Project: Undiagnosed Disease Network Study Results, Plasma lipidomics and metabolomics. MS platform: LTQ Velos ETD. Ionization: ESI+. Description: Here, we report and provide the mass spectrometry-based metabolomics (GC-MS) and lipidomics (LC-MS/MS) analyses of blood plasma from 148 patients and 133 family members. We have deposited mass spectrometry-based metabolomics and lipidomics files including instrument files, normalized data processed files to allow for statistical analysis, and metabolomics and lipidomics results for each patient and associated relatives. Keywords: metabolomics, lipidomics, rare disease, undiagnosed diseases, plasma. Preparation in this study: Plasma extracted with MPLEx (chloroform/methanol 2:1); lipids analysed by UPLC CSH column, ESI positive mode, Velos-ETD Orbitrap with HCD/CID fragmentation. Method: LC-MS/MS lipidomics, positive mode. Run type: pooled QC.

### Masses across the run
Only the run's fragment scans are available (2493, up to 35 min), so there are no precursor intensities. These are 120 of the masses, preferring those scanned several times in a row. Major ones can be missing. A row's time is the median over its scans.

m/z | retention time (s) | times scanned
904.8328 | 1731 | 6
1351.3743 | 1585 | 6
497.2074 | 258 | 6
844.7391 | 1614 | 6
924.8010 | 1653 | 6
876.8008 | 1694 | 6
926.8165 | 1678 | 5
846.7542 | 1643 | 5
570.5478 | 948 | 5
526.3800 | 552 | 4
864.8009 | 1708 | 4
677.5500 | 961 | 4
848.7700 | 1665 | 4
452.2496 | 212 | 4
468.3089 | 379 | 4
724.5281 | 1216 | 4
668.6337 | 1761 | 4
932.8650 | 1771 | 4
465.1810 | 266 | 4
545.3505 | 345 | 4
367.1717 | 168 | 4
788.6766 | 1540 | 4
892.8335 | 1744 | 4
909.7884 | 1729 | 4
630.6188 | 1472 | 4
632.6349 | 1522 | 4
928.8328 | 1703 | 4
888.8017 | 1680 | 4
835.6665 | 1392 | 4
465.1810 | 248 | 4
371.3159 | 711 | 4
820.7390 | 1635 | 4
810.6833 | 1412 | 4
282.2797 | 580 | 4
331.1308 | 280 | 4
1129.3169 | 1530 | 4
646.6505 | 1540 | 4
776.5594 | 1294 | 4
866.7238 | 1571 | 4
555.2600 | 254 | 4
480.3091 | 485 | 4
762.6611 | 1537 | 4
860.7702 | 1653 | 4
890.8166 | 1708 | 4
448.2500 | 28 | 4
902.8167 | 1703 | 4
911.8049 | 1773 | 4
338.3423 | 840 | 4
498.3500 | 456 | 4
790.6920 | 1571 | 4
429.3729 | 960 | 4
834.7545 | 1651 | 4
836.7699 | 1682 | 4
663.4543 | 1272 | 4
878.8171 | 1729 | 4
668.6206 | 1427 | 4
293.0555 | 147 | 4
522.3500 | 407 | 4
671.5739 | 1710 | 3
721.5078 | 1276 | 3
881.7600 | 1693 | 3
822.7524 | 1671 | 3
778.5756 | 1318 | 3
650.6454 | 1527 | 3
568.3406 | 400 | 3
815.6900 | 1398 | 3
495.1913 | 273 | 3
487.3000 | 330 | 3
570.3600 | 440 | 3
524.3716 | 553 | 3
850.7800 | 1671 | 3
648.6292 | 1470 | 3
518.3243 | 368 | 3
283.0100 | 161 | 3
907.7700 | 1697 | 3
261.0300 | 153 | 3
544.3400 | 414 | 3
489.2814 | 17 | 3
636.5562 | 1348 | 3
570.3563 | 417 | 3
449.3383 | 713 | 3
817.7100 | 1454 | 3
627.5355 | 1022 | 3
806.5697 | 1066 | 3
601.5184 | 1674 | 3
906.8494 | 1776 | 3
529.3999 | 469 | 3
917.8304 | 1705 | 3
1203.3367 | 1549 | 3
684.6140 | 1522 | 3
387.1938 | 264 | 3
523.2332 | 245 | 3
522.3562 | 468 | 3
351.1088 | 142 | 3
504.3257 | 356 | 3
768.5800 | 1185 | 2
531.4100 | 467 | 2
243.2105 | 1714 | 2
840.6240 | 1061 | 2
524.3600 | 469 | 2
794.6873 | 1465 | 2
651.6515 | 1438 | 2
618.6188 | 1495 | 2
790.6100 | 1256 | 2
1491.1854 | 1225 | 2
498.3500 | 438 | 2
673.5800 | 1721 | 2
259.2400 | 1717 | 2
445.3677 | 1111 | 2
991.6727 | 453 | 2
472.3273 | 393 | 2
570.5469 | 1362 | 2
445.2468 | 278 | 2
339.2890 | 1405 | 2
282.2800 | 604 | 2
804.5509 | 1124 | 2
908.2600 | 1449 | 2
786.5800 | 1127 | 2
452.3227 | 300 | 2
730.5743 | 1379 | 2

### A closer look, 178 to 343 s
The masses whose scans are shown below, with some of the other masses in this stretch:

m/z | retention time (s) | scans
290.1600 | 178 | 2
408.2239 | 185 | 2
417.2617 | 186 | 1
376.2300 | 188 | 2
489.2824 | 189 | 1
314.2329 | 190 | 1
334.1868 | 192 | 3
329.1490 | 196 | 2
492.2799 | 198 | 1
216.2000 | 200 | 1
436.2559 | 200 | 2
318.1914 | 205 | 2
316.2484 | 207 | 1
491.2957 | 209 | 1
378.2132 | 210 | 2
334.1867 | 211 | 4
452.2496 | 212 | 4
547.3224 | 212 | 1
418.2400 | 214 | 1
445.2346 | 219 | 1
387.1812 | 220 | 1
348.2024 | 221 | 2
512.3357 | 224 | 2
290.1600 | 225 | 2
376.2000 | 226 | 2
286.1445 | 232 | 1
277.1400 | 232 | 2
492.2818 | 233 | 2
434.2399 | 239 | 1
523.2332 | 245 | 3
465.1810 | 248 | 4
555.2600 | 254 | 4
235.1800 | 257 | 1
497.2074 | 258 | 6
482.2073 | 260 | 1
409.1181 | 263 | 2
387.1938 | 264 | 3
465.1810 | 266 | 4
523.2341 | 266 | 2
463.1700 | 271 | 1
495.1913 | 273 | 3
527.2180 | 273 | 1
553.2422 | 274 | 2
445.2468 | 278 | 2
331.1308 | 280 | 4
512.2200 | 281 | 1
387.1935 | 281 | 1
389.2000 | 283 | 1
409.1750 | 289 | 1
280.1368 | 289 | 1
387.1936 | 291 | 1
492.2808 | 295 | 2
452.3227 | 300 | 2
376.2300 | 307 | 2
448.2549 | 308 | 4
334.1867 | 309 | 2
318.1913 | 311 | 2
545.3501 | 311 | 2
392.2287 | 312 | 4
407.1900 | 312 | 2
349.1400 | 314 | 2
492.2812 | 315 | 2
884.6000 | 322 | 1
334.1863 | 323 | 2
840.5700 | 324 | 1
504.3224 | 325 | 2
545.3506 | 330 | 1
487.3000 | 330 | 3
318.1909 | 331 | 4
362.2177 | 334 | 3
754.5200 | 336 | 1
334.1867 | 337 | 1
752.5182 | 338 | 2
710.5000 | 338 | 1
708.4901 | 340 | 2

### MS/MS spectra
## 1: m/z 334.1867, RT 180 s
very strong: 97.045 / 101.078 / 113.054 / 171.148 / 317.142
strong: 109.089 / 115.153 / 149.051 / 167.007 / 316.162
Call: The ion is C15H28NO7+. This scan alone may not settle the call. Some main peaks are unassigned, so the spectrum may be mixed.

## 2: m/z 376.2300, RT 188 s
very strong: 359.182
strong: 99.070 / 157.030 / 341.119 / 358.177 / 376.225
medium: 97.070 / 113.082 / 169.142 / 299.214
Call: Fragments with one fitting formula: 113.082 C4H9N4+.

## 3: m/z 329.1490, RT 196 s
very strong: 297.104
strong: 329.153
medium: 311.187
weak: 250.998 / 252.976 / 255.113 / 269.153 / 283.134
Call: The ion is C18H21N2O4+. This scan alone may not settle the call. Some main peaks are unassigned, so the spectrum may be mixed.

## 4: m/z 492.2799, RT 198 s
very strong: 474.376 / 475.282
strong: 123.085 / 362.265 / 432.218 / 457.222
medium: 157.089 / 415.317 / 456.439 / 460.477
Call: The ion is C23H42NO10+. This scan alone may not settle the call.

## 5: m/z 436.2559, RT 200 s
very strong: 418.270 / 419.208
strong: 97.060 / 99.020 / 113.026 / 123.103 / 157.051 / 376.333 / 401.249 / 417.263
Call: Not annotated.

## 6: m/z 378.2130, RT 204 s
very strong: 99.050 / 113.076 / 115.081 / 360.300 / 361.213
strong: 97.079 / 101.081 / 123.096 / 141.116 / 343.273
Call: Best ion formula, uncertain: C17H32NO8+. This scan alone may not settle the call.

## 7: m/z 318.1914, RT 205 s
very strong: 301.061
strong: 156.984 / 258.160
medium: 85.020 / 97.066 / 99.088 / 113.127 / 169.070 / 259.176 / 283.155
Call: The ion is C15H28NO6+. This scan alone may not settle the call.

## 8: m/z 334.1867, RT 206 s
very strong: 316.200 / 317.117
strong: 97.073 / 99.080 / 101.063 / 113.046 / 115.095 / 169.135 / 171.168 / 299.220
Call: Best ion formula, uncertain: C15H28NO7+. This scan alone may not settle the call.

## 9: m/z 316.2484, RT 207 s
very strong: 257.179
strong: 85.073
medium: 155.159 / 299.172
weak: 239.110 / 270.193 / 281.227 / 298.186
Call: The ion is C17H34NO4+. This scan alone may not settle the call.

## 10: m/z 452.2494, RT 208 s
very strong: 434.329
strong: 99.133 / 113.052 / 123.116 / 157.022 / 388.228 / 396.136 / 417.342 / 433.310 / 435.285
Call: Fragments with one fitting formula: 123.116 C9H15+.

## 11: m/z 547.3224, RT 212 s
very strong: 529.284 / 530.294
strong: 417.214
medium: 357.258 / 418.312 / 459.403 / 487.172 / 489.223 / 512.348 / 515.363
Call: The ion is best explained as C22H43N8O8+.
Annotated peaks: 530.294 C22H40N7O8+ loss of NH3; 529.284 C22H39N7O8+•; 418.312 C18H40N7O4+; 357.258 C11H33N8O5+

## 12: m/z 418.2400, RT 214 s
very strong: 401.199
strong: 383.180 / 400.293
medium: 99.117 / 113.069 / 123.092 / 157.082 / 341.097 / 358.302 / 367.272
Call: Fragments with one fitting formula: 123.092 C7H11N2+, 99.117 C7H15+.

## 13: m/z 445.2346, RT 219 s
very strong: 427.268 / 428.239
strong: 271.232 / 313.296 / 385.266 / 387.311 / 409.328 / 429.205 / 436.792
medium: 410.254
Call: Best ion formula, uncertain: C24H33N2O6+. This scan alone may not settle the call.

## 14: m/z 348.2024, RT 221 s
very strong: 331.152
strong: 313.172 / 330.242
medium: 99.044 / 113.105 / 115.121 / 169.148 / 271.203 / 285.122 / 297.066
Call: Best ion formula, uncertain: C16H30NO7+. This scan alone may not settle the call.

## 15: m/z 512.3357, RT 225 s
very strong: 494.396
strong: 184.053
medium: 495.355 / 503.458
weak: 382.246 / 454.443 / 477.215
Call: The ion is C24H51NO8P+. This scan alone may not settle the call. Some main peaks are unassigned, so the spectrum may be mixed.

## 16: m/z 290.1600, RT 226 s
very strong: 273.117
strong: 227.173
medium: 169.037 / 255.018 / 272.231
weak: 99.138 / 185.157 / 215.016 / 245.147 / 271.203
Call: The ion is C13H24NO6+. This scan alone may not settle the call. Some main peaks are unassigned, so the spectrum may be mixed.

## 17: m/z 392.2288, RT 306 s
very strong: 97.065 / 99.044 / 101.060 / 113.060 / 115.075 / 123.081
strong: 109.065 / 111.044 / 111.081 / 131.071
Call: Best ion formula, uncertain: C18H34NO8+.
Annotated peaks: 131.071 C6H11O3+; 123.081 C8H11O+; 115.075 C6H11O2+; 113.060 C6H9O2+; 111.081 C7H11O+; 111.044 C6H7O2+; 109.065 C7H9O+; 101.060 C5H9O2+; 99.044 C5H7O2+; 97.065 C6H9O+

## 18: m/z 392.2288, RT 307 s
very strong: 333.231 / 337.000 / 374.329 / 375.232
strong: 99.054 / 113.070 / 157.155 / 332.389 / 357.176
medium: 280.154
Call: Best ion formula, uncertain: C18H34NO8+. This scan alone may not settle the call.

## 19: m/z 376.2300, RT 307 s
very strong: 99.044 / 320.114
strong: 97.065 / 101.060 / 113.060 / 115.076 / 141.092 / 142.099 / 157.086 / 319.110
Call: Fragments with one fitting formula: 157.086 C8H13O3+, 141.092 C8H13O2+, 115.076 C6H11O2+, 113.060 C6H9O2+, 101.060 C5H9O2+.

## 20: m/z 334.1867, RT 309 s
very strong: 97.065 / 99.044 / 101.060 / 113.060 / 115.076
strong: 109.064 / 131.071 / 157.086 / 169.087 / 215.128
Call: C15H28NO7+; most likely C15H24O7 as [M+NH4]+. No structure assigned. This scan alone may not settle the call.
Annotated peaks: 215.128 C11H19O4+; 169.087 C9H13O3+; 157.086 C8H13O3+; 131.071 C6H11O3+; 115.076 C6H11O2+; 113.060 C6H9O2+; 109.064 C7H9O+; 101.060 C5H9O2+; 99.044 C5H7O2+; 97.065 C6H9O+

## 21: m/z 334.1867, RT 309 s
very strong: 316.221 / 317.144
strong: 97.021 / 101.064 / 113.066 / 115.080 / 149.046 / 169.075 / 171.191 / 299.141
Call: The ion is C15H28NO7+. This scan alone may not settle the call.

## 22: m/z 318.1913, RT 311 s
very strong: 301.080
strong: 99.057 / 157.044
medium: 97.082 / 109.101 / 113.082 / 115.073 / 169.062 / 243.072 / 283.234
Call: The ion is C15H28NO6+. This scan alone may not settle the call. Some main peaks are unassigned, so the spectrum may be mixed.

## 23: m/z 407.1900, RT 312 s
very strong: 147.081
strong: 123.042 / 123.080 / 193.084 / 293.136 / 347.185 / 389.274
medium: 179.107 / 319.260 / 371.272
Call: Not annotated.

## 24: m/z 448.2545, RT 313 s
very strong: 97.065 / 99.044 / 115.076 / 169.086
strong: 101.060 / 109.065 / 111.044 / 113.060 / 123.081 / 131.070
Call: Best ion formula, uncertain: C21H38NO9+.
Annotated peaks: 169.086 C9H13O3+; 131.070 C6H11O3+; 123.081 C8H11O+; 115.076 C6H11O2+; 113.060 C6H9O2+; 111.044 C6H7O2+; 109.065 C7H9O+; 101.060 C5H9O2+; 99.044 C5H7O2+; 97.065 C6H9O+

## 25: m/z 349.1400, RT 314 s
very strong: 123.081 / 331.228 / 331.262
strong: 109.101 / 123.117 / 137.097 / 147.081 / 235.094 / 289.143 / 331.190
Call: Fragments with one fitting formula: 137.097 C9H13O+, 123.117 C9H15+, 123.081 C8H11O+, 109.101 C8H13+.

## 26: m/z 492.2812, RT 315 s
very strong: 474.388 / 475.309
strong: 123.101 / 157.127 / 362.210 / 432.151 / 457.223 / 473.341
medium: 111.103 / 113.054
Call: The ion is C23H42NO10+. This scan alone may not settle the call.

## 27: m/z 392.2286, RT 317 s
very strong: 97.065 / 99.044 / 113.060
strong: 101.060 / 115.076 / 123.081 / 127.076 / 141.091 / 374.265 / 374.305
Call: Best ion formula, uncertain: C18H34NO8+.
Annotated peaks: 141.091 C8H13O2+; 127.076 C7H11O2+; 123.081 C8H11O+; 115.076 C6H11O2+; 113.060 C6H9O2+; 101.060 C5H9O2+; 99.044 C5H7O2+; 97.065 C6H9O+

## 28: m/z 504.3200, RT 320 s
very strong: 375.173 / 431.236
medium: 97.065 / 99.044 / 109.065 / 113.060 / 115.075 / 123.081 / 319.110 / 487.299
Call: Fragments with one fitting formula: 123.081 C8H11O+, 113.060 C6H9O2+.

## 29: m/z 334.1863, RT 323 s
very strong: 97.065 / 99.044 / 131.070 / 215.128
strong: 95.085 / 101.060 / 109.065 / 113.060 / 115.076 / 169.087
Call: C15H28NO7+; most likely C15H24O7 as [M+NH4]+. No structure assigned. This scan alone may not settle the call.
Annotated peaks: 215.128 C11H19O4+; 169.087 C9H13O3+; 131.070 C6H11O3+; 115.076 C6H11O2+; 113.060 C6H9O2+; 109.065 C7H9O+; 101.060 C5H9O2+; 99.044 C5H7O2+; 97.065 C6H9O+; 95.085 C7H11+

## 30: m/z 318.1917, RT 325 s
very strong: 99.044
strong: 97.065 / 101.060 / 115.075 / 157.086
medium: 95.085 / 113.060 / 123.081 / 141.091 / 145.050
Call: C15H28NO6+; most likely C15H24O6 as [M+NH4]+. No structure assigned.
Structure candidates for C15H24O6 [M+NH4]+, most likely first: 11% CC=COC1C(C2COC(C)(C)O2)OC2OC(C)(C)OC21; 89% other
Annotated peaks: 157.086 C8H13O3+; 145.050 C6H9O4+; 141.091 C8H13O2+; 123.081 C8H11O+; 115.075 C6H11O2+; 113.060 C6H9O2+; 101.060 C5H9O2+; 99.044 C5H7O2+; 97.065 C6H9O+; 95.085 C7H11+

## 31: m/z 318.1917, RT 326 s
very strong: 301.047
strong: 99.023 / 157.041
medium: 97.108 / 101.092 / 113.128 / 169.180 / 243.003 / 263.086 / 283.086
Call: The ion is C15H28NO6+. This scan alone may not settle the call. Some main peaks are unassigned, so the spectrum may be mixed.

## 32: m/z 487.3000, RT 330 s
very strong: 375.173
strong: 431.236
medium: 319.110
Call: [M+H]+ of C29H43O4P; best candidate, uncertain: CC(C)(C)c1cc2c(c(C(C)(C)C)c1)OP(=O)(O)Oc1c(cc(C(C)(C)C)cc1C(C)(C)C)C2.
Structure candidates for C29H43O4P [M+H]+, most likely first: 52% CC(C)(C)c1cc2c(c(C(C)(C)C)c1)OP(=O)(O)Oc1c(cc(C(C)(C)C)cc1C(C)(C)C)C2; 4% CC(C)(C)c1ccc2c(C(C)(C)C)c1Cc1c(C(C)(C)C)ccc(c1C(C)(C)C)OP(=O)(O)O2; 4% COP1(=O)Oc2c(cc(C(C)(C)C)cc2C(C)(C)C)-c2cc(C(C)(C)C)cc(C(C)(C)C)c2O1; 4% CC(C)(C)c1cc2c(c(C(C)(C)C)c1)Cc1c(cc(C(C)(C)C)cc1C(C)(C)C)OP(=O)(O)O2; 36% other
Annotated peaks: 431.236 C25H36O4P+ loss of C4H8; 375.173 C21H28O4P+; 319.110 C17H20O4P+

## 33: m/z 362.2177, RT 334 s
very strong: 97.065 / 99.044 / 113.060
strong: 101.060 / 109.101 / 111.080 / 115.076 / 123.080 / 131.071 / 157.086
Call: C17H32NO7+; most likely C17H28O7 as [M+NH4]+. No structure assigned.
Annotated peaks: 157.086 C8H13O3+; 131.071 C6H11O3+; 123.080 C8H11O+; 115.076 C6H11O2+; 113.060 C6H9O2+; 111.080 C7H11O+; 109.101 C8H13+; 101.060 C5H9O2+; 99.044 C5H7O2+; 97.065 C6H9O+

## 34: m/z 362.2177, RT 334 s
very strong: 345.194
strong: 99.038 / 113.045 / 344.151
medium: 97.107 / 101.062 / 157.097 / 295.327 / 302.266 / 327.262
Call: The ion is C17H32NO7+. This scan alone may not settle the call.

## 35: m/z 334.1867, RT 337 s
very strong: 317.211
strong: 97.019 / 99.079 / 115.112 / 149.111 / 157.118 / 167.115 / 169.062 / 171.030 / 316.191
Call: Best ion formula, uncertain: C15H28NO7+. This scan alone may not settle the call. Some main peaks are unassigned, so the spectrum may be mixed.

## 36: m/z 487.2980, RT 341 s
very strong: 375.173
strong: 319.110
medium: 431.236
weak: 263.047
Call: [M+H]+ of C29H43O4P; best candidate, uncertain: CC(C)(C)c1cc2c(c(C(C)(C)C)c1)OP(=O)(O)Oc1c(cc(C(C)(C)C)cc1C(C)(C)C)C2. Class: Organic phosphoric acids and derivatives.
Structure candidates for C29H43O4P [M+H]+, most likely first: 54% CC(C)(C)c1cc2c(c(C(C)(C)C)c1)OP(=O)(O)Oc1c(cc(C(C)(C)C)cc1C(C)(C)C)C2; 4% CC(C)(C)c1ccc2c(C(C)(C)C)c1Cc1c(C(C)(C)C)ccc(c1C(C)(C)C)OP(=O)(O)O2; 4% COP1(=O)Oc2c(cc(C(C)(C)C)cc2C(C)(C)C)-c2cc(C(C)(C)C)cc(C(C)(C)C)c2O1; 4% CC(C)(C)c1cc2c(c(C(C)(C)C)c1)Cc1c(cc(C(C)(C)C)cc1C(C)(C)C)OP(=O)(O)O2; 34% other
Annotated peaks: 431.236 C25H36O4P+ loss of C4H8; 375.173 C21H28O4P+; 319.110 C17H20O4P+

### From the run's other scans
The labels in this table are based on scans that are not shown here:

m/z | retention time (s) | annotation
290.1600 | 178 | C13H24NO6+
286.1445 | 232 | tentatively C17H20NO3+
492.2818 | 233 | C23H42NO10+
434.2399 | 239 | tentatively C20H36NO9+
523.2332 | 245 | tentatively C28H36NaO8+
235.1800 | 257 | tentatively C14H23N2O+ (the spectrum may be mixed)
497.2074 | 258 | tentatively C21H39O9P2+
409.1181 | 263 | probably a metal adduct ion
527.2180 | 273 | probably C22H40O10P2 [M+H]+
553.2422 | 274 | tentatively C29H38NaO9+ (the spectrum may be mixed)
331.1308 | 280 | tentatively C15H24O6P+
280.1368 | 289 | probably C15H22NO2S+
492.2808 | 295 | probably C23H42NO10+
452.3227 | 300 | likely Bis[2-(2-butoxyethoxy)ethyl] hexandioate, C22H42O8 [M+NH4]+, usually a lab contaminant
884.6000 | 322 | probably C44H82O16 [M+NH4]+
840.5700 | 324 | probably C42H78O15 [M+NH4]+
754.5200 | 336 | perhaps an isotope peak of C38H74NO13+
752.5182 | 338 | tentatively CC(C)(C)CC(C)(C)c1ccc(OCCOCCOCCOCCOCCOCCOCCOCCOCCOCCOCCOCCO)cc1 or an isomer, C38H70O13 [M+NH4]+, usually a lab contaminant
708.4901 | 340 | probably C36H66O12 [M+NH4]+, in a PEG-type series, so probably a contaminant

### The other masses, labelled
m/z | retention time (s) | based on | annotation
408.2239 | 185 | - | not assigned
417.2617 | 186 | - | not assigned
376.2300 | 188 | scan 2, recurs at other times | not assigned (perhaps background, or a peak's tail)
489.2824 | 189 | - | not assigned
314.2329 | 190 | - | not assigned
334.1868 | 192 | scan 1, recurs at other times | probably C15H28NO7+ (the spectrum may be mixed) (perhaps background, or a peak's tail)
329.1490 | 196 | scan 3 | probably C18H21N2O4+ (the spectrum may be mixed)
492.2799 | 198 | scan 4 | probably C23H42NO10+
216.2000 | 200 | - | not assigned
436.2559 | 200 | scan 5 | not assigned
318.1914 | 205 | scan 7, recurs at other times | probably C15H28NO6+ (perhaps background, or a peak's tail)
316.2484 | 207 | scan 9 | probably C17H34NO4+
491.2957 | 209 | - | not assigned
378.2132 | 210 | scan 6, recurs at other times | tentatively C17H32NO8+ (perhaps background, or a peak's tail)
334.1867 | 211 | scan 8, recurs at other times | tentatively C15H28NO7+ (perhaps background, or a peak's tail)
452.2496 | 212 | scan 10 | not assigned
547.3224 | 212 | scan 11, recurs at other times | C22H43N8O8+ (perhaps background, or a peak's tail)
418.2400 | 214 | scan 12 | not assigned
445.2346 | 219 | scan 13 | tentatively C24H33N2O6+
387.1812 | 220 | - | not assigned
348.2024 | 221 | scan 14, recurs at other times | tentatively C16H30NO7+ (perhaps background, or a peak's tail)
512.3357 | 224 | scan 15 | probably C24H51NO8P+ (the spectrum may be mixed)
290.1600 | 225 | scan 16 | probably C13H24NO6+ (the spectrum may be mixed)
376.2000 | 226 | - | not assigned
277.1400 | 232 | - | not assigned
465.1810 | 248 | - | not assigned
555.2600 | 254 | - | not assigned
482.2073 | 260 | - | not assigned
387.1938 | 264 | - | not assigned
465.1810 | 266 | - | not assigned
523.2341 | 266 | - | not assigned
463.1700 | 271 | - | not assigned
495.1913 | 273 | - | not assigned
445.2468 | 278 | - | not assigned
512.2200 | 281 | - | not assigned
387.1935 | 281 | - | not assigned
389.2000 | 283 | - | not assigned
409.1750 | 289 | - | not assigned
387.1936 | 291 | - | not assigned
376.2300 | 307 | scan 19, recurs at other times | not assigned (perhaps background, or a peak's tail)
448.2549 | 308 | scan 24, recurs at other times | tentatively C21H38NO9+ (perhaps background, or a peak's tail)
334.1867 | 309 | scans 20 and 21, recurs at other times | probably C15H24O7 [M+NH4]+ (perhaps background, or a peak's tail)
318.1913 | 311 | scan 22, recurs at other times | probably C15H28NO6+ (the spectrum may be mixed) (perhaps background, or a peak's tail)
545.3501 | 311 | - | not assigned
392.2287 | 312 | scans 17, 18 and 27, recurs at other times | tentatively C18H34NO8+ (perhaps background, or a peak's tail)
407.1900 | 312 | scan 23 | not assigned
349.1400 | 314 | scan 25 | not assigned
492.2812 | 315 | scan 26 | probably C23H42NO10+
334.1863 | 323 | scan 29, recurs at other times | probably C15H24O7 [M+NH4]+ (perhaps background, or a peak's tail)
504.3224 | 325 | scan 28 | not assigned
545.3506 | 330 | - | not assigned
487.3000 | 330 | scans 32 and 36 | tentatively CC(C)(C)c1cc2c(c(C(C)(C)C)c1)OP(=O)(O)Oc1c(cc(C(C)(C)C)cc1C(C)(C)C)C2, C29H43O4P [M+H]+, usually a lab contaminant
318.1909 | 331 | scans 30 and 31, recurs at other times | probably C15H24O6 [M+NH4]+ (perhaps background, or a peak's tail)
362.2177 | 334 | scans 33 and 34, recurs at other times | probably C17H28O7 [M+NH4]+ (perhaps background, or a peak's tail)
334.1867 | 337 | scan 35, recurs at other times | tentatively C15H28NO7+ (the spectrum may be mixed) (perhaps background, or a peak's tail)
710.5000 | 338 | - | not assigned